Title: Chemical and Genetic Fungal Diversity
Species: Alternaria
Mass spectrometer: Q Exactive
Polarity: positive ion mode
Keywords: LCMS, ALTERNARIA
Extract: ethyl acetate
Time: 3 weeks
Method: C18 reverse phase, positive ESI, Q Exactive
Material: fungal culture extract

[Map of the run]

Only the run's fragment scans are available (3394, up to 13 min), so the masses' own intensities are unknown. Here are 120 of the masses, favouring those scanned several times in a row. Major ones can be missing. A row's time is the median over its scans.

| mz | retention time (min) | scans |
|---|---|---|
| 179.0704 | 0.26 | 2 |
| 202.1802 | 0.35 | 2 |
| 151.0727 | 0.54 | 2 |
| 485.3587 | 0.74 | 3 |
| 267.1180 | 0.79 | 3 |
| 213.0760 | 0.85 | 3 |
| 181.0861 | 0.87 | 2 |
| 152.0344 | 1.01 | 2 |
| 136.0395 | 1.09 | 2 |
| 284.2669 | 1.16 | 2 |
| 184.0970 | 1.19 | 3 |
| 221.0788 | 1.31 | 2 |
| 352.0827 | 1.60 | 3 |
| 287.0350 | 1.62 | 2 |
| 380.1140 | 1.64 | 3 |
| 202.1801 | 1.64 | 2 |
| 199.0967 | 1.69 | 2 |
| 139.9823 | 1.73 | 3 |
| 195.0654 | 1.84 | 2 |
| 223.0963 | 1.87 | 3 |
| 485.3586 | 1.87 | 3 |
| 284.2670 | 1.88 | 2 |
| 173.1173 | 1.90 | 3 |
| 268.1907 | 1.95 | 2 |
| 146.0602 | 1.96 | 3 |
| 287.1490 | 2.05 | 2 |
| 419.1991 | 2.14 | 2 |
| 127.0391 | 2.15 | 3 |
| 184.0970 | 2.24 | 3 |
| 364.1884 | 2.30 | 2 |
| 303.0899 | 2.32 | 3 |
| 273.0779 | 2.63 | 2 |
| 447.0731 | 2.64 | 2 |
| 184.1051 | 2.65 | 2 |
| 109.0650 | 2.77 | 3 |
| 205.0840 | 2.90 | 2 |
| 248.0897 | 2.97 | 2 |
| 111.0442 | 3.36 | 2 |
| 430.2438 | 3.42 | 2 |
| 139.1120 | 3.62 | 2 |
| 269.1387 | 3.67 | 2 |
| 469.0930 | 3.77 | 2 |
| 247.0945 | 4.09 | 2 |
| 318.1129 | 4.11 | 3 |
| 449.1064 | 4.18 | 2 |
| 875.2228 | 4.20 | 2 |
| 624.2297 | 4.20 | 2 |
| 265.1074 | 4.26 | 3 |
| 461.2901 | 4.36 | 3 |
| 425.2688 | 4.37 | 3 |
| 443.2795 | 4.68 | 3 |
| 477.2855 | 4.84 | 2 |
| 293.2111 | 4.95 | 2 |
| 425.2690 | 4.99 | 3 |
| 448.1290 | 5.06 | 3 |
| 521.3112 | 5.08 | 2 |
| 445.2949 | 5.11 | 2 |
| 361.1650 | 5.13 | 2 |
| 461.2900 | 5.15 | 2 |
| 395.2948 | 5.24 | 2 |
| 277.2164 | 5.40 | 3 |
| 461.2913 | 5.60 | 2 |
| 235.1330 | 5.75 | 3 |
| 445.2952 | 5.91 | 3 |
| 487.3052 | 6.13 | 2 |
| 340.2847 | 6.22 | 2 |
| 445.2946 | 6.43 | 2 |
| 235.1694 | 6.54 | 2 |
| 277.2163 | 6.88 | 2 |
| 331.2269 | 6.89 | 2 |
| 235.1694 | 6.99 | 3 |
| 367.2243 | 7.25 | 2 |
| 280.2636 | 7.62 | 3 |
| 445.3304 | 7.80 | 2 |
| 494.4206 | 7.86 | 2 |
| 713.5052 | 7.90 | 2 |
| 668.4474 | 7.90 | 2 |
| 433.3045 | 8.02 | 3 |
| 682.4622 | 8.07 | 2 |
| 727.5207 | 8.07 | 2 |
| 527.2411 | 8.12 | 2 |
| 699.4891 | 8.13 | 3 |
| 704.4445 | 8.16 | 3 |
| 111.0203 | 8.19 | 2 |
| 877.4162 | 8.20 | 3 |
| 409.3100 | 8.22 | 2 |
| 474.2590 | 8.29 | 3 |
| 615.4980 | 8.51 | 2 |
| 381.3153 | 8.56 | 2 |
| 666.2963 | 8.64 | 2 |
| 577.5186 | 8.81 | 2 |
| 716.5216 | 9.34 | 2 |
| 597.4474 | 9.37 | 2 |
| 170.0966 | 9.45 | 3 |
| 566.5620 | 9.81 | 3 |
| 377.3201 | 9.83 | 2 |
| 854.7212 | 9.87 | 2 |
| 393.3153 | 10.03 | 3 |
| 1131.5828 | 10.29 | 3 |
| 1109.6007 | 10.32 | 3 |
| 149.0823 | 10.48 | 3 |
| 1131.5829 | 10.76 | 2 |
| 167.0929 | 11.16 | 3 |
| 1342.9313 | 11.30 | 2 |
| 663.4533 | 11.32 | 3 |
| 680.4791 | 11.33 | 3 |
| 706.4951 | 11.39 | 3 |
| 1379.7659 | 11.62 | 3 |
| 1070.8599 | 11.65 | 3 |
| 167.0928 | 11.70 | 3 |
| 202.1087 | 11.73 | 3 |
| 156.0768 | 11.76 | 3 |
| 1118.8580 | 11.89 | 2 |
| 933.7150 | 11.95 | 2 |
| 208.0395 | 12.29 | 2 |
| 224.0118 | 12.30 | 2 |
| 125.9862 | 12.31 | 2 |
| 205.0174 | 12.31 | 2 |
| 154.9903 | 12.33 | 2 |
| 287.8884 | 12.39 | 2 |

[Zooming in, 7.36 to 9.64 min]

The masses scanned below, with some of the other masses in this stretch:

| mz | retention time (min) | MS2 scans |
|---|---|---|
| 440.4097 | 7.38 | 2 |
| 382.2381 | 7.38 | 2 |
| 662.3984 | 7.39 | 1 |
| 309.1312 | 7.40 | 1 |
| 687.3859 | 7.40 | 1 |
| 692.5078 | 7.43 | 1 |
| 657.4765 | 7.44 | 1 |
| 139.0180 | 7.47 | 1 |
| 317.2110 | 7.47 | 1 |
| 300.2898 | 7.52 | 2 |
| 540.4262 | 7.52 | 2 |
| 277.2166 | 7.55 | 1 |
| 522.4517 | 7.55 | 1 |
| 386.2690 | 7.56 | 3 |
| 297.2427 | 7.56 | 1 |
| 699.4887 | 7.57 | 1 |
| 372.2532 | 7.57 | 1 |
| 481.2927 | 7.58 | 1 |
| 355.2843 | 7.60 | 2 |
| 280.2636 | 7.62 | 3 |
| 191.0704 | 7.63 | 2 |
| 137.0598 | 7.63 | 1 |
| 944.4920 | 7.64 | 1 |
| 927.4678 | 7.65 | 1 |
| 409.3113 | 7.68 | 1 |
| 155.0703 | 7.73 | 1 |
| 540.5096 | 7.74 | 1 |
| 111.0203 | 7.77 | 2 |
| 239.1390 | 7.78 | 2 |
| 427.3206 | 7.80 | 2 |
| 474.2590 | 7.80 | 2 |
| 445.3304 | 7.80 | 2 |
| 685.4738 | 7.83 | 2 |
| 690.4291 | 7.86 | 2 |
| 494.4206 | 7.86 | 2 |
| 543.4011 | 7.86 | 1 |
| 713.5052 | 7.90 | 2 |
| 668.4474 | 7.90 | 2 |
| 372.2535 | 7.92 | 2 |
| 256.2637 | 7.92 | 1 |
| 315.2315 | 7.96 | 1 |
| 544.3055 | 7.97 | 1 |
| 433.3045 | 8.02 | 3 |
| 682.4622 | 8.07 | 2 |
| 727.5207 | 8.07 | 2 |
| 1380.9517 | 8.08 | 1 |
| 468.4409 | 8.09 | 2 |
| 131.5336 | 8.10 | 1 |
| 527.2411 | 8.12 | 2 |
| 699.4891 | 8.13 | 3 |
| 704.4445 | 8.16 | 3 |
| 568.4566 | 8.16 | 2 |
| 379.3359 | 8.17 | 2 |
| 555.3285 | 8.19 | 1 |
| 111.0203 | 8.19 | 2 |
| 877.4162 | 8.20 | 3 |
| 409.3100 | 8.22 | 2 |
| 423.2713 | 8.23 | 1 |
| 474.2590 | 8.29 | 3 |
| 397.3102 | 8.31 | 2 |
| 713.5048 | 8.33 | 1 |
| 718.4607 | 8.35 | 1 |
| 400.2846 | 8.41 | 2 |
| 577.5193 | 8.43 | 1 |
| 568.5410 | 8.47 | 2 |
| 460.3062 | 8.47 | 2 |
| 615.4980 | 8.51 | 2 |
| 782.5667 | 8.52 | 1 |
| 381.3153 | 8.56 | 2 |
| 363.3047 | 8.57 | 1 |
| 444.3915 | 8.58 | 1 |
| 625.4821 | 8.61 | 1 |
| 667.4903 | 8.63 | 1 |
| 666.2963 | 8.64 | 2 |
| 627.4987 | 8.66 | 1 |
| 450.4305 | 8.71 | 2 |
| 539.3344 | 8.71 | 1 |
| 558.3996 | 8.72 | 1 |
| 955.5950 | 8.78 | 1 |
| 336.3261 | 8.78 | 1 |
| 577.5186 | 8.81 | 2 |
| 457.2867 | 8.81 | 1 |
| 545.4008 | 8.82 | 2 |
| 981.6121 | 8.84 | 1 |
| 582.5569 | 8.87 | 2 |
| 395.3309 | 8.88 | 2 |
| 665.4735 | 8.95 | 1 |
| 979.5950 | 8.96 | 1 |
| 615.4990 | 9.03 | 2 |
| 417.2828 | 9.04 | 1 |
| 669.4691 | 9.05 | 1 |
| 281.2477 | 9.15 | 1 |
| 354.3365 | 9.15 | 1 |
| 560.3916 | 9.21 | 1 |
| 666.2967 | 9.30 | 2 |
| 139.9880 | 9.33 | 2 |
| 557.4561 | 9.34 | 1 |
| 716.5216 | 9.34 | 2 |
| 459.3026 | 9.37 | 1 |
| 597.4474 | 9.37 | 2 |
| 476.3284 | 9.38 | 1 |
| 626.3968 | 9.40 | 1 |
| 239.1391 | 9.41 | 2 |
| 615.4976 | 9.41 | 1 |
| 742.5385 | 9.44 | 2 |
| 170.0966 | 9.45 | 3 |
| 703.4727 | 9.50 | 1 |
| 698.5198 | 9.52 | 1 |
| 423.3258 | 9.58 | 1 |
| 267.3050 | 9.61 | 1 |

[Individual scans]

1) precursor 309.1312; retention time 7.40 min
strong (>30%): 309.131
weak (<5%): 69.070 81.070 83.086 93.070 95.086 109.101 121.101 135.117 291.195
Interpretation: Ion C14H22NaO6+, likely [M+Na]+ of C14H22O6; structure open.
Fragment ions:
69.070: C5H9+
81.070: C6H9+
83.086: C6H11+
93.070: C7H9+
95.086: C7H11+
109.101: C8H13+
121.101: C9H13+
135.117: C10H15+
309.131: C14H22NaO6+ precursor

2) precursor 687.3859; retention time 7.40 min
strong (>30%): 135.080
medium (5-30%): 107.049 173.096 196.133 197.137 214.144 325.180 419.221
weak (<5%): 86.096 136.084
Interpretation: Ranked ion formulas (unconfirmed): C37H55N2O10+, score 0.15. Low-mass fragments fit 135.080 C9H11O+, 107.049 C7H7O+.

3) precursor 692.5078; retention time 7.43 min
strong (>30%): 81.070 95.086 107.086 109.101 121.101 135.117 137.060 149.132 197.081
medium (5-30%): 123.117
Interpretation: Ranked ion formulas (unconfirmed): C40H70NO8+, score 0.30. Low-mass fragments fit 149.132 C11H17+, 137.060 C8H9O2+, 135.117 C10H15+, 123.117 C9H15+, 121.101 C9H13+, 109.101 C8H13+, 107.086 C8H11+, 95.086 C7H11+, 81.070 C6H9+.

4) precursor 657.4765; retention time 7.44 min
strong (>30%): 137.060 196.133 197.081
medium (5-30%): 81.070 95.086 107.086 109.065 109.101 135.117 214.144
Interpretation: Low-mass fragments fit 137.060 C8H9O2+, 135.117 C10H15+, 109.101 C8H13+, 109.065 C7H9O+, 107.086 C8H11+, 95.086 C7H11+, 81.070 C6H9+.

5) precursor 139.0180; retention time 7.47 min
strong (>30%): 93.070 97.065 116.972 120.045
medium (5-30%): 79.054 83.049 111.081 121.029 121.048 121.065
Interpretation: Unassigned.

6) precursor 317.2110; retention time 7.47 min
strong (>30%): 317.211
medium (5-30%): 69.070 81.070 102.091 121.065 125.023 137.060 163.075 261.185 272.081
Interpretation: Ion C20H29O3+, likely [M+H]+ of C20H28O3; structure open.
Structure candidates for C20H28O3 [M+H]+, most likely first:
CCC(C)CC(C)C=C(C)C=CC=Cc1cc(O)c(C)c(=O)o1 (in silico) (13%)
something else (87%)
Fragment ions:
69.070: C5H9+
81.070: C6H9+
121.065: C8H9O+
125.023: C6H5O3+
137.060: C8H9O2+
163.075: C10H11O2+
261.185: C17H25O2+ loss of C3H4O
317.211: C20H29O3+ precursor

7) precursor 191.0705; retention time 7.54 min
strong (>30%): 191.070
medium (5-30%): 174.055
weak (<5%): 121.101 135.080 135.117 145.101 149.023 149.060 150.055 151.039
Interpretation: Reads as calcium adduct ion (CaC5H15N2O3+).

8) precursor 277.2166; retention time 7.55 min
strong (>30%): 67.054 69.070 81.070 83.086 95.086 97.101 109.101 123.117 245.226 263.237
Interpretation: Composition C18H29O2+; not identified further. Class: Fatty Acyls.
Fragment ions:
67.054: C5H7+
69.070: C5H9+
81.070: C6H9+
83.086: C6H11+
95.086: C7H11+
97.101: C7H13+
109.101: C8H13+
123.117: C9H15+

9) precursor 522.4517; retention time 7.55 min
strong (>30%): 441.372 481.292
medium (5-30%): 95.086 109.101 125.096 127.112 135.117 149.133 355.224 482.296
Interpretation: Ion C32H60NO4+, likely [M+NH4]+ of C32H56O4; structure open. A better scan would help confirm this.
Fragment ions:
95.086: C7H11+
109.101: C8H13+
125.096: C8H13O+
127.112: C8H15O+
135.117: C10H15+
149.133: C11H17+
441.372: C30H49O2+

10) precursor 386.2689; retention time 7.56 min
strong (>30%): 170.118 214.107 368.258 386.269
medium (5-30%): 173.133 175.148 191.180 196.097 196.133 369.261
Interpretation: Ion C24H36NO3+, likely [M+H]+ of C24H35NO3; structure open.
Fragment ions:
170.118: C9H16NO2+
173.133: C13H17+
175.148: C13H19+
191.180: C14H23+
196.097: C10H14NO3+
196.133: C11H18NO2+
368.258: C24H34NO2+ loss of H2O
386.269: C24H36NO3+ precursor

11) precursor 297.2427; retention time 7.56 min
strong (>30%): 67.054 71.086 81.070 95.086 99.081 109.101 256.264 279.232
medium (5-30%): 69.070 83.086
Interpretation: Composition C18H33O3+; not identified further.
Fragment ions:
67.054: C5H7+
69.070: C5H9+
71.086: C5H11+
81.070: C6H9+
83.086: C6H11+
95.086: C7H11+
99.081: C6H11O+
109.101: C8H13+
279.232: C18H31O2+ loss of H2O

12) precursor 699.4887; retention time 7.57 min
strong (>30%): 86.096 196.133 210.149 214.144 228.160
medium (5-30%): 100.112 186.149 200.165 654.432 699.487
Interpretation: Best ion formula, uncertain: C36H67N4O9+.
Fragment ions:
86.096: C5H12N+
100.112: C6H14N+
186.149: C10H20NO2+
196.133: C11H18NO2+
200.165: C11H22NO2+
210.149: C12H20NO2+
214.144: C11H20NO3+
228.160: C12H22NO3+
654.432: C34H60N3O9+ loss of C2H7N
699.487: C36H67N4O9+ precursor

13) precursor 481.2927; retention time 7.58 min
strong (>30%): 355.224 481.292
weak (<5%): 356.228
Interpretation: Ion C28H42NaO5+, likely [M+Na]+ of C28H42O5; structure open. Class: Prenol lipids.
Fragment ions:
355.224: C21H32NaO3+
481.292: C28H42NaO5+ precursor

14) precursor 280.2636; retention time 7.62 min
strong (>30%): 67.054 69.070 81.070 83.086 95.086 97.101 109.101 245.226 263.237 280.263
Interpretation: Tentatively the lipid FA 18:2 amide (C18H33NO, [M+H]+).
Fragment ions:
67.054: C5H7+
69.070: C5H9+
81.070: C6H9+
83.086: C6H11+
95.086: C7H11+
97.101: C7H13+
109.101: C8H13+
245.226: C18H29+ loss of H2O + NH3
263.237: C18H31O+ loss of NH3
280.263: C18H34NO+ precursor

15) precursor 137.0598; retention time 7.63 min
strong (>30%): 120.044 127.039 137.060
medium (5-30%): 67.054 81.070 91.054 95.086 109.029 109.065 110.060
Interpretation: Composition C8H9O2+; not identified further.

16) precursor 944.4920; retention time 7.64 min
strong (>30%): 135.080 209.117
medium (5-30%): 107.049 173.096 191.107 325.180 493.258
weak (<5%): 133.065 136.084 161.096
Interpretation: Ion C57H70NO11+, likely [M+NH4]+ of C57H66O11; structure open.
Structure candidates for C57H66O11 [M+NH4]+, most likely first:
CC(C)(c1ccc(OCC(O)CO)cc1)c1ccc(OCC(O)COc2ccc(C(C)(C)c3ccc(OCC(O)COc4ccc(C(C)(C)c5ccc(OCC6CO6)cc5)cc4)cc3)cc2)cc1 (in silico) (16%)
something else (84%)
Fragment ions:
107.049: C7H7O+
133.065: C9H9O+
135.080: C9H11O+
173.096: C12H13O+
191.107: C12H15O2+
209.117: C12H17O3+
325.180: C21H25O3+
493.258: C30H37O6+

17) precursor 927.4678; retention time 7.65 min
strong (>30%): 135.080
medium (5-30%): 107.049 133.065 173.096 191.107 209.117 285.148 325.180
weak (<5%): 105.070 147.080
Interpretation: Comes out with scan 16, and together they fit one molecule, C57H66O11, as [M+NH4]+ there and [M+H]+ here. The ion is then C57H67O11+.
Fragment ions:
107.049: C7H7O+
133.065: C9H9O+
135.080: C9H11O+
147.080: C10H11O+
173.096: C12H13O+
191.107: C12H15O2+
209.117: C12H17O3+
285.148: C18H21O3+
325.180: C21H25O3+

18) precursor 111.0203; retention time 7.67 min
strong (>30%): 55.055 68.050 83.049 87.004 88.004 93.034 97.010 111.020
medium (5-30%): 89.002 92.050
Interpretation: No annotation.

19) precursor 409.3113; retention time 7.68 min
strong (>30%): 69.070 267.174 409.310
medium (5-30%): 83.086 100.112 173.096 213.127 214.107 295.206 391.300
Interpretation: Best ion formula, uncertain: C28H41O2+. A better scan would help confirm this.
Fragment ions:
69.070: C5H9+
83.086: C6H11+
173.096: C12H13O+
213.127: C15H17O+
267.174: C19H23O+
295.206: C21H27O+
391.300: C28H39O+ loss of H2O
409.310: C28H41O2+ precursor

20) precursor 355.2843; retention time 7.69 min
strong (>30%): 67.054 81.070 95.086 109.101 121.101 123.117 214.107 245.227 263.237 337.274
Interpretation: Ion C21H39O4+, likely [M+H]+ of C21H38O4; structure open.
Fragment ions:
67.054: C5H7+
81.070: C6H9+
95.086: C7H11+
109.101: C8H13+
121.101: C9H13+
123.117: C9H15+
245.227: C18H29+
263.237: C18H31O+ loss of C3H8O3
337.274: C21H37O3+ loss of H2O

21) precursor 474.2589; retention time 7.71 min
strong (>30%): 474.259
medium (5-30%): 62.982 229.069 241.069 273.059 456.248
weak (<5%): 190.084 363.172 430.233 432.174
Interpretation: Neutral losses: H2O to 456.248.

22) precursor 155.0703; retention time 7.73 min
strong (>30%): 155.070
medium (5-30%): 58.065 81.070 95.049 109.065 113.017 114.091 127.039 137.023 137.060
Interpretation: Ion C8H11O3+, likely [M+H]+ of C8H10O3; structure open.

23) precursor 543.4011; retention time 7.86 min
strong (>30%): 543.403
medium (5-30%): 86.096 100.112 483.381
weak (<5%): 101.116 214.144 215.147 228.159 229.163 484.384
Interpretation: Neutral losses: C2H4O2 to 483.381. Low-mass fragments fit 100.112 C6H14N+, 86.096 C5H12N+. Often a marker: 86.096 (leucine or isoleucine immonium); isomers are possible.

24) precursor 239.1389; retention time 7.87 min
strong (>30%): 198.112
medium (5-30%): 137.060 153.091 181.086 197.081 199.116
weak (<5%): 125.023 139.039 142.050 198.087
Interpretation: Best ion formula, uncertain: C12H19N2O3+.
Fragment ions:
125.023: C6H5O3+
137.060: C8H9O2+
142.050: C6H8NO3+ loss of C6H11N
153.091: C9H13O2+ loss of C3H6N2O
181.086: C10H13O3+ loss of C2H6N2
198.112: C10H16NO3+ loss of C2H3N

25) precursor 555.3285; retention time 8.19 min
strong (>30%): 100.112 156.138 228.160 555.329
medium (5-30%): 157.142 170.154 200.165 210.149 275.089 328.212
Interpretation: Ranked ion formulas (unconfirmed): C29H51N2O4S2+, score 0.10. Low-mass fragments fit 170.154 C10H20NO+, 156.138 C9H18NO+, 100.112 C6H14N+.

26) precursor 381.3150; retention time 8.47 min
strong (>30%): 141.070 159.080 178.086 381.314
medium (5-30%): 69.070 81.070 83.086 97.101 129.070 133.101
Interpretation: Best ion formula, uncertain: C27H41O+. A better scan would help confirm this.
Structure candidates for C27H40O [M+H]+, most likely first:
CC(C)C(C)CCC(C)C1CCC2c3ccc4c(c3C=CC21C)CCC(O)C4 (in silico) (11%)
something else (89%)
Fragment ions:
69.070: C5H9+
81.070: C6H9+
83.086: C6H11+
97.101: C7H13+
129.070: C10H9+
133.101: C10H13+
141.070: C11H9+
159.080: C11H11O+
381.314: C27H41O+ precursor

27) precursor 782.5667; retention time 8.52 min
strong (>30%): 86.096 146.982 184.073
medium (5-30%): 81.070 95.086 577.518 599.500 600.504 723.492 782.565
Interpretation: Ion C42H82NNaO8P+, likely [M+Na]+ of C42H82NO8P; structure open. Class: Glycerophospholipids.
Fragment ions:
81.070: C6H9+
86.096: C5H12N+
95.086: C7H11+
146.982: C2H5NaO4P+
599.500: C37H68NaO4+
723.492: C39H73NaO8P+ loss of C3H9N
782.565: C42H82NNaO8P+ precursor

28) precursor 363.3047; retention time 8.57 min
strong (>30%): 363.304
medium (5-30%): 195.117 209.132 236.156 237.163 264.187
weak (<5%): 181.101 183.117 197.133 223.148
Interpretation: Best ion formula, uncertain: C27H39+.
Fragment ions:
181.101: C14H13+
183.117: C14H15+
195.117: C15H15+
197.133: C15H17+
209.132: C16H17+
223.148: C17H19+
236.156: C18H20+•
264.187: C20H24+•
363.304: C27H39+ precursor

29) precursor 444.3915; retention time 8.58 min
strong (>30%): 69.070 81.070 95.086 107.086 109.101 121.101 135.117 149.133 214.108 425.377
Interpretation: Low-mass fragments fit 149.133 C11H17+, 135.117 C10H15+, 121.101 C9H13+, 109.101 C8H13+, 107.086 C8H11+, 95.086 C7H11+, 81.070 C6H9+, 69.070 C5H9+.

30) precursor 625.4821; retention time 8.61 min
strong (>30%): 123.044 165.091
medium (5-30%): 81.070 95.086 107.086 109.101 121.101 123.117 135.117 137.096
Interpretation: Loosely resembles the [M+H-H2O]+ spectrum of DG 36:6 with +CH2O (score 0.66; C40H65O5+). Ranked ion formulas (unconfirmed): C40H65O5+, score 0.76. If C40H65O5+: fragment formulas: 165.091 C10H13O2+, 137.096 C9H13O+, 135.117 C10H15+, 123.117 C9H15+, 123.044 C7H7O2+, 121.101 C9H13+, 109.101 C8H13+, 107.086 C8H11+, 95.086 C7H11+, 81.070 C6H9+.

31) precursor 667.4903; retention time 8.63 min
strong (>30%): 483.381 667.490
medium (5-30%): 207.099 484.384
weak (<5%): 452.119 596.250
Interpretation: Best ion formula, uncertain: C40H68NaO6+.
Fragment ions:
207.099: C10H16NaO3+
483.381: C30H52NaO3+
667.490: C40H68NaO6+ precursor

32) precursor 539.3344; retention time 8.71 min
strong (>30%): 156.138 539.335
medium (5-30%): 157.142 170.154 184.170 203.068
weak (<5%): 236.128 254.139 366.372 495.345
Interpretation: Low-mass fragments fit 170.154 C10H20NO+, 156.138 C9H18NO+.

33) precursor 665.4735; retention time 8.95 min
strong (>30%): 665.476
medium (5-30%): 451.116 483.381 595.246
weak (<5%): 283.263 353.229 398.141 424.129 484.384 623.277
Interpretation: No annotation.

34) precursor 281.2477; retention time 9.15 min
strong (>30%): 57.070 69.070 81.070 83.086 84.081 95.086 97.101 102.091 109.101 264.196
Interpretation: Low-mass fragments fit 109.101 C8H13+, 97.101 C7H13+, 95.086 C7H11+, 83.086 C6H11+, 81.070 C6H9+, 69.070 C5H9+, 57.070 C4H9+.

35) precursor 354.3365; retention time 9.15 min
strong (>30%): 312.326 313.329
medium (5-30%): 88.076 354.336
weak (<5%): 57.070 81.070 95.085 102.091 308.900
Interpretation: Ion C22H44NO2+, likely [M+H]+ of C22H43NO2; structure open.
Fragment ions:
88.076: C4H10NO+
312.326: C20H42NO+ loss of C2H2O
354.336: C22H44NO2+ precursor

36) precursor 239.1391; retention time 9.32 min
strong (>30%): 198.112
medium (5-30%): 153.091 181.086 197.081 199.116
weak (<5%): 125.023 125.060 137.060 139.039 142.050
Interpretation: Best ion formula, uncertain: C12H19N2O3+.
Fragment ions:
125.023: C6H5O3+
142.050: C6H8NO3+ loss of C6H11N
153.091: C9H13O2+ loss of C3H6N2O
181.086: C10H13O3+ loss of C2H6N2
198.112: C10H16NO3+ loss of C2H3N

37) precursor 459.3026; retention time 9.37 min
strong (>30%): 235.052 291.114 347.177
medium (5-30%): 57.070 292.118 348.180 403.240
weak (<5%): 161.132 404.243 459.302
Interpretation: Ion C28H44O3P+, likely [M+H]+ of C28H43O3P; structure open. Class: Benzene and substituted derivatives.
Structure candidates for C28H43O3P [M+H]+, most likely first:
bis(2,4-ditert-butylphenyl) hydrogen phosphite, CC(C)(C)c1ccc(OP(O)Oc2ccc(C(C)(C)C)cc2C(C)(C)C)c(C(C)(C)C)c1 (49%)
bis(3,5-ditert-butylphenyl) hydrogen phosphite, CC(C)(C)c1cc(OP(O)Oc2cc(C(C)(C)C)cc(C(C)(C)C)c2)cc(C(C)(C)C)c1 (3%)
bis(3,4-ditert-butylphenyl) hydrogen phosphite, CC(C)(C)c1ccc(OP(O)Oc2ccc(C(C)(C)C)c(C(C)(C)C)c2)cc1C(C)(C)C (3%)
something else (45%)
Fragment ions:
57.070: C4H9+
161.132: C12H17+
235.052: C12H12O3P+
291.114: C16H20O3P+
347.177: C20H28O3P+
403.240: C24H36O3P+ loss of C4H8
459.302: C28H44O3P+ precursor

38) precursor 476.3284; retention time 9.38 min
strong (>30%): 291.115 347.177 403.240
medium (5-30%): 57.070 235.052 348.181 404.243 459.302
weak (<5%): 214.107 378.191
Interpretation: Elutes with scan 37, and together they fit one molecule, C28H43O3P, as [M+H]+ there and [M+NH4]+ here. [M+NH4]+ of C28H43O3P; best candidate, uncertain: bis(2,4-ditert-butylphenyl) hydrogen phosphite, CC(C)(C)c1ccc(OP(O)Oc2ccc(C(C)(C)C)cc2C(C)(C)C)c(C(C)(C)C)c1. Class: Benzene and substituted derivatives.
Structure candidates for C28H43O3P [M+NH4]+, most likely first:
bis(2,4-ditert-butylphenyl) hydrogen phosphite, CC(C)(C)c1ccc(OP(O)Oc2ccc(C(C)(C)C)cc2C(C)(C)C)c(C(C)(C)C)c1 (58%)
something else (42%)
Fragment ions:
57.070: C4H9+
235.052: C12H12O3P+
291.115: C16H20O3P+
347.177: C20H28O3P+
403.240: C24H36O3P+ loss of C4H11N
459.302: C28H44O3P+ loss of NH3

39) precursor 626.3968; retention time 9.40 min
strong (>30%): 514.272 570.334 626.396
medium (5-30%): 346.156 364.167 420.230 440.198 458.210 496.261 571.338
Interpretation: Neutral losses: C4H8 to 570.334.

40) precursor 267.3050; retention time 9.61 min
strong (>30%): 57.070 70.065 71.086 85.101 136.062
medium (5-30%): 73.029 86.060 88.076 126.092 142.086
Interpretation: Low-mass fragments fit 85.101 C6H13+, 71.086 C5H11+, 57.070 C4H9+.

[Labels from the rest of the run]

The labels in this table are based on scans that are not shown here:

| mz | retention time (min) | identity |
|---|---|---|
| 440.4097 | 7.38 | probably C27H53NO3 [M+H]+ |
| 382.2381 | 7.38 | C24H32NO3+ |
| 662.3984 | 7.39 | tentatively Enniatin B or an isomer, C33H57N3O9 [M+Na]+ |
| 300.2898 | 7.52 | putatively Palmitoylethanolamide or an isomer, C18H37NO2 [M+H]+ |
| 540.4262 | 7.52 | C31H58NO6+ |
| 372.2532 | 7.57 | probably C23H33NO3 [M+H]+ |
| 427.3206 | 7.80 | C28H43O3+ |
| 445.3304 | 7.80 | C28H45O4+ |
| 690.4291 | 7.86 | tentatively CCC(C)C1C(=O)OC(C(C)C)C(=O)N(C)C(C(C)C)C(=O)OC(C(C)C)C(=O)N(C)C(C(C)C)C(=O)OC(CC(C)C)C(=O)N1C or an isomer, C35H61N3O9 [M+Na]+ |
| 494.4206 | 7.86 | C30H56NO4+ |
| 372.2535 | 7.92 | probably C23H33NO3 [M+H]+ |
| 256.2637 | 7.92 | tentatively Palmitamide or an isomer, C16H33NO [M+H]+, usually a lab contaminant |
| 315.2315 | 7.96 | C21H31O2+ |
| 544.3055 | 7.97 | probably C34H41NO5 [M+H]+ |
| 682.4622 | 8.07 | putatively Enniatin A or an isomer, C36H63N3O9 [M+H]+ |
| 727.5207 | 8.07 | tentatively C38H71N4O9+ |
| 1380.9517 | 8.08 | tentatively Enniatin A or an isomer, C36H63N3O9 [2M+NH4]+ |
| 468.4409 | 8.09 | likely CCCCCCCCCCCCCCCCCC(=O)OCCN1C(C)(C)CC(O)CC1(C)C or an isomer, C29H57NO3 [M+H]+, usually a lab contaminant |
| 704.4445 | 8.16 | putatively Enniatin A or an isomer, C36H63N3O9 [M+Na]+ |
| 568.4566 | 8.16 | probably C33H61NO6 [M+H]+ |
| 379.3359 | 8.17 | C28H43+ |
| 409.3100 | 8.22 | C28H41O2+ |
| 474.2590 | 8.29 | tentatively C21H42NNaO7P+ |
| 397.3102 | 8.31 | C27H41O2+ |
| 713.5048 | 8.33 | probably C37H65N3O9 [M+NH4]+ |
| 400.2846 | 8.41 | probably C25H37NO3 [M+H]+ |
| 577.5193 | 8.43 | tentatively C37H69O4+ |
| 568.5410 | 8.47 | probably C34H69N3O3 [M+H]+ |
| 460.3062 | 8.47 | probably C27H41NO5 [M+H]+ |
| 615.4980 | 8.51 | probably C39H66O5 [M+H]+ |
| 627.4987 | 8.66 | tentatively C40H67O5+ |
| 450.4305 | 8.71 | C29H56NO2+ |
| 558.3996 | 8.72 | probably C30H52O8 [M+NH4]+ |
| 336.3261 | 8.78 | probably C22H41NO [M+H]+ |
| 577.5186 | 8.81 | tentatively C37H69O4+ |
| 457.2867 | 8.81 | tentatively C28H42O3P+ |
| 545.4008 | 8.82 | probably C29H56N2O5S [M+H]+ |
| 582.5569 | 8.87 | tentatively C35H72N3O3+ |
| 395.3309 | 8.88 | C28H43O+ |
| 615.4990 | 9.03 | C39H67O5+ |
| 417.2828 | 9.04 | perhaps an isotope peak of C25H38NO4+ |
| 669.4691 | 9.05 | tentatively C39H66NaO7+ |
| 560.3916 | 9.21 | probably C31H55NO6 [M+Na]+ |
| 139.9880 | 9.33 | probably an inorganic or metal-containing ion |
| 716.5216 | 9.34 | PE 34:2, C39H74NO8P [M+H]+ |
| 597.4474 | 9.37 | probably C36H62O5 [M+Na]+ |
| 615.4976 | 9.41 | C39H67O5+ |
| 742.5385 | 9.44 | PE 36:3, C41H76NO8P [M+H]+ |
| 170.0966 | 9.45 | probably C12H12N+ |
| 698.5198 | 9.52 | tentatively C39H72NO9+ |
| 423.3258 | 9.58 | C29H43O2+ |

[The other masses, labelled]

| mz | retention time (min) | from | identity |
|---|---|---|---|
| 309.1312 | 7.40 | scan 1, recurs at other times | probably C14H22O6 [M+Na]+ (perhaps background, or a peak's tail) |
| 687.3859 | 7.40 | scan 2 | unlabelled |
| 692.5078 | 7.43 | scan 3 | unlabelled |
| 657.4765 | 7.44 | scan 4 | unlabelled |
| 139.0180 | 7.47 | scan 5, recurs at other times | unlabelled (perhaps background, or a peak's tail) |
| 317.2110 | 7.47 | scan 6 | probably C20H28O3 [M+H]+ |
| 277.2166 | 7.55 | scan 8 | C18H29O2+ |
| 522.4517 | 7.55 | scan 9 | probably C32H56O4 [M+NH4]+ |
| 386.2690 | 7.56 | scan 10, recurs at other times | probably C24H35NO3 [M+H]+ (perhaps background, or a peak's tail) |
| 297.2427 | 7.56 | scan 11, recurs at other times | C18H33O3+ (perhaps background, or a peak's tail) |
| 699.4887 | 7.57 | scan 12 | tentatively C36H67N4O9+ |
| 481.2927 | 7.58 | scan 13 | probably C28H42O5 [M+Na]+ |
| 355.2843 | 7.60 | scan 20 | probably C21H38O4 [M+H]+ |
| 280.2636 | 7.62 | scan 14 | tentatively FA 18:2 amide, C18H33NO [M+H]+ |
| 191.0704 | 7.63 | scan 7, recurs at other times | probably a calcium adduct ion (perhaps background, or a peak's tail) |
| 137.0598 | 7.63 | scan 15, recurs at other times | probably C8H9O2+ (perhaps background, or a peak's tail) |
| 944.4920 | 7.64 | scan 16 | probably C57H66O11 [M+NH4]+ |
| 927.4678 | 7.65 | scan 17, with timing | probably [M+H]+ of the molecule that gives 944.4920 (C57H66O11) |
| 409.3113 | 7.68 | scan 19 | tentatively C28H41O2+ |
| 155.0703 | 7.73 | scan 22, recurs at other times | probably C8H10O3 [M+H]+ (perhaps background, or a peak's tail) |
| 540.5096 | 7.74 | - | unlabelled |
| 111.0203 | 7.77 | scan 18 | unlabelled |
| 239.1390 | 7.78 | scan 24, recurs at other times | tentatively C12H19N2O3+ (perhaps background, or a peak's tail) |
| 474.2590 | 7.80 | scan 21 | unlabelled |
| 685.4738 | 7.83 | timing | probably [M+NH4]+ of the molecule that gives 690.4291 (C35H61N3O9) |
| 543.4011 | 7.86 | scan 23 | unlabelled |
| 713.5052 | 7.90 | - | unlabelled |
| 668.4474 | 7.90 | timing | probably [M+H]+ of the molecule that gives 690.4291 (C35H61N3O9) |
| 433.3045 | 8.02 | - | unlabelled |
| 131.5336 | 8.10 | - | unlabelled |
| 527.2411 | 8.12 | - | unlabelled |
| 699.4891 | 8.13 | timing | probably [M+NH4]+ of the molecule that gives 682.4622 (putatively Enniatin A or an isomer) |
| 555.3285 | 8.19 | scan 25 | unlabelled |
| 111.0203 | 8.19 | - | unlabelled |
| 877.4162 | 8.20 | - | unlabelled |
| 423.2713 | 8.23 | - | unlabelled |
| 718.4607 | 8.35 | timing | probably [M+Na]+ of the molecule that gives 713.5048 (C37H65N3O9) |
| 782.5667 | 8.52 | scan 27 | probably C42H82NO8P [M+Na]+ |
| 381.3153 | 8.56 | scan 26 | tentatively C27H41O+ |
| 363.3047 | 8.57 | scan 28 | tentatively C27H39+ |
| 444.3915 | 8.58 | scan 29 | unlabelled |
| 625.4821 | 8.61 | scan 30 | unlabelled |
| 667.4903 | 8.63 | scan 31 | tentatively C40H68NaO6+ |
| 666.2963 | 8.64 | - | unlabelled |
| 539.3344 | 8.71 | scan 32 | unlabelled |
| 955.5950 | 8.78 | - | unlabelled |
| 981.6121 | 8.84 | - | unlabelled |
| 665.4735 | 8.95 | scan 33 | unlabelled |
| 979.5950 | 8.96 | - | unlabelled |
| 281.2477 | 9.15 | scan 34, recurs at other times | unlabelled (perhaps background, or a peak's tail) |
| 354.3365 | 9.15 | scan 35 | probably C22H43NO2 [M+H]+ |
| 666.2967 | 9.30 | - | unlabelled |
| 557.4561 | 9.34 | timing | probably [M+H-H2O]+ of the molecule that gives 597.4474 (C36H62O5) |
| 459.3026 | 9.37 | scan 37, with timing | probably [M+H]+ of the molecule that gives 476.3284 (C28H43O3P), usually a lab contaminant |
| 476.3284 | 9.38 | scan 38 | tentatively bis(2,4-ditert-butylphenyl) hydrogen phosphite, C28H43O3P [M+NH4]+, usually a lab contaminant |
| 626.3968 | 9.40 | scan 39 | unlabelled |
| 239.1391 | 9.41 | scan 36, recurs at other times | tentatively C12H19N2O3+ (perhaps background, or a peak's tail) |
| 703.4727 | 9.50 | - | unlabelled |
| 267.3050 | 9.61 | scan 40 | unlabelled |

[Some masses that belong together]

- At 7.64 min, 2 masses probably come from one molecule, C57H66O11: 944.4920 [M+NH4]+ and 927.4678 [M+H]+.
- At 7.86 min, 3 masses probably come from one molecule, tentatively CCC(C)C1C(=O)OC(C(C)C)C(=O)N(C)C(C(C)C)C(=O)OC(C(C)C)C(=O)N(C)C(C(C)C)C(=O)OC(CC(C)C)C(=O)N1C or an isomer (C35H61N3O9): 690.4291 [M+Na]+, 668.4474 [M+H]+ and 685.4738 [M+NH4]+.
- At 8.07 min, 2 masses probably come from one molecule, putatively Enniatin A or an isomer (C36H63N3O9): 682.4622 [M+H]+ and 699.4891 [M+NH4]+.
- At 8.33 min, 2 masses probably come from one molecule, C37H65N3O9: 713.5048 [M+NH4]+ and 718.4607 [M+Na]+.
- At 9.37 min, 2 masses probably come from one molecule, C36H62O5: 597.4474 [M+Na]+ and 557.4561 [M+H-H2O]+.
- At 9.38 min, 2 masses probably come from one molecule, tentatively bis(2,4-ditert-butylphenyl) hydrogen phosphite (C28H43O3P), usually a lab contaminant: 476.3284 [M+NH4]+ and 459.3026 [M+H]+.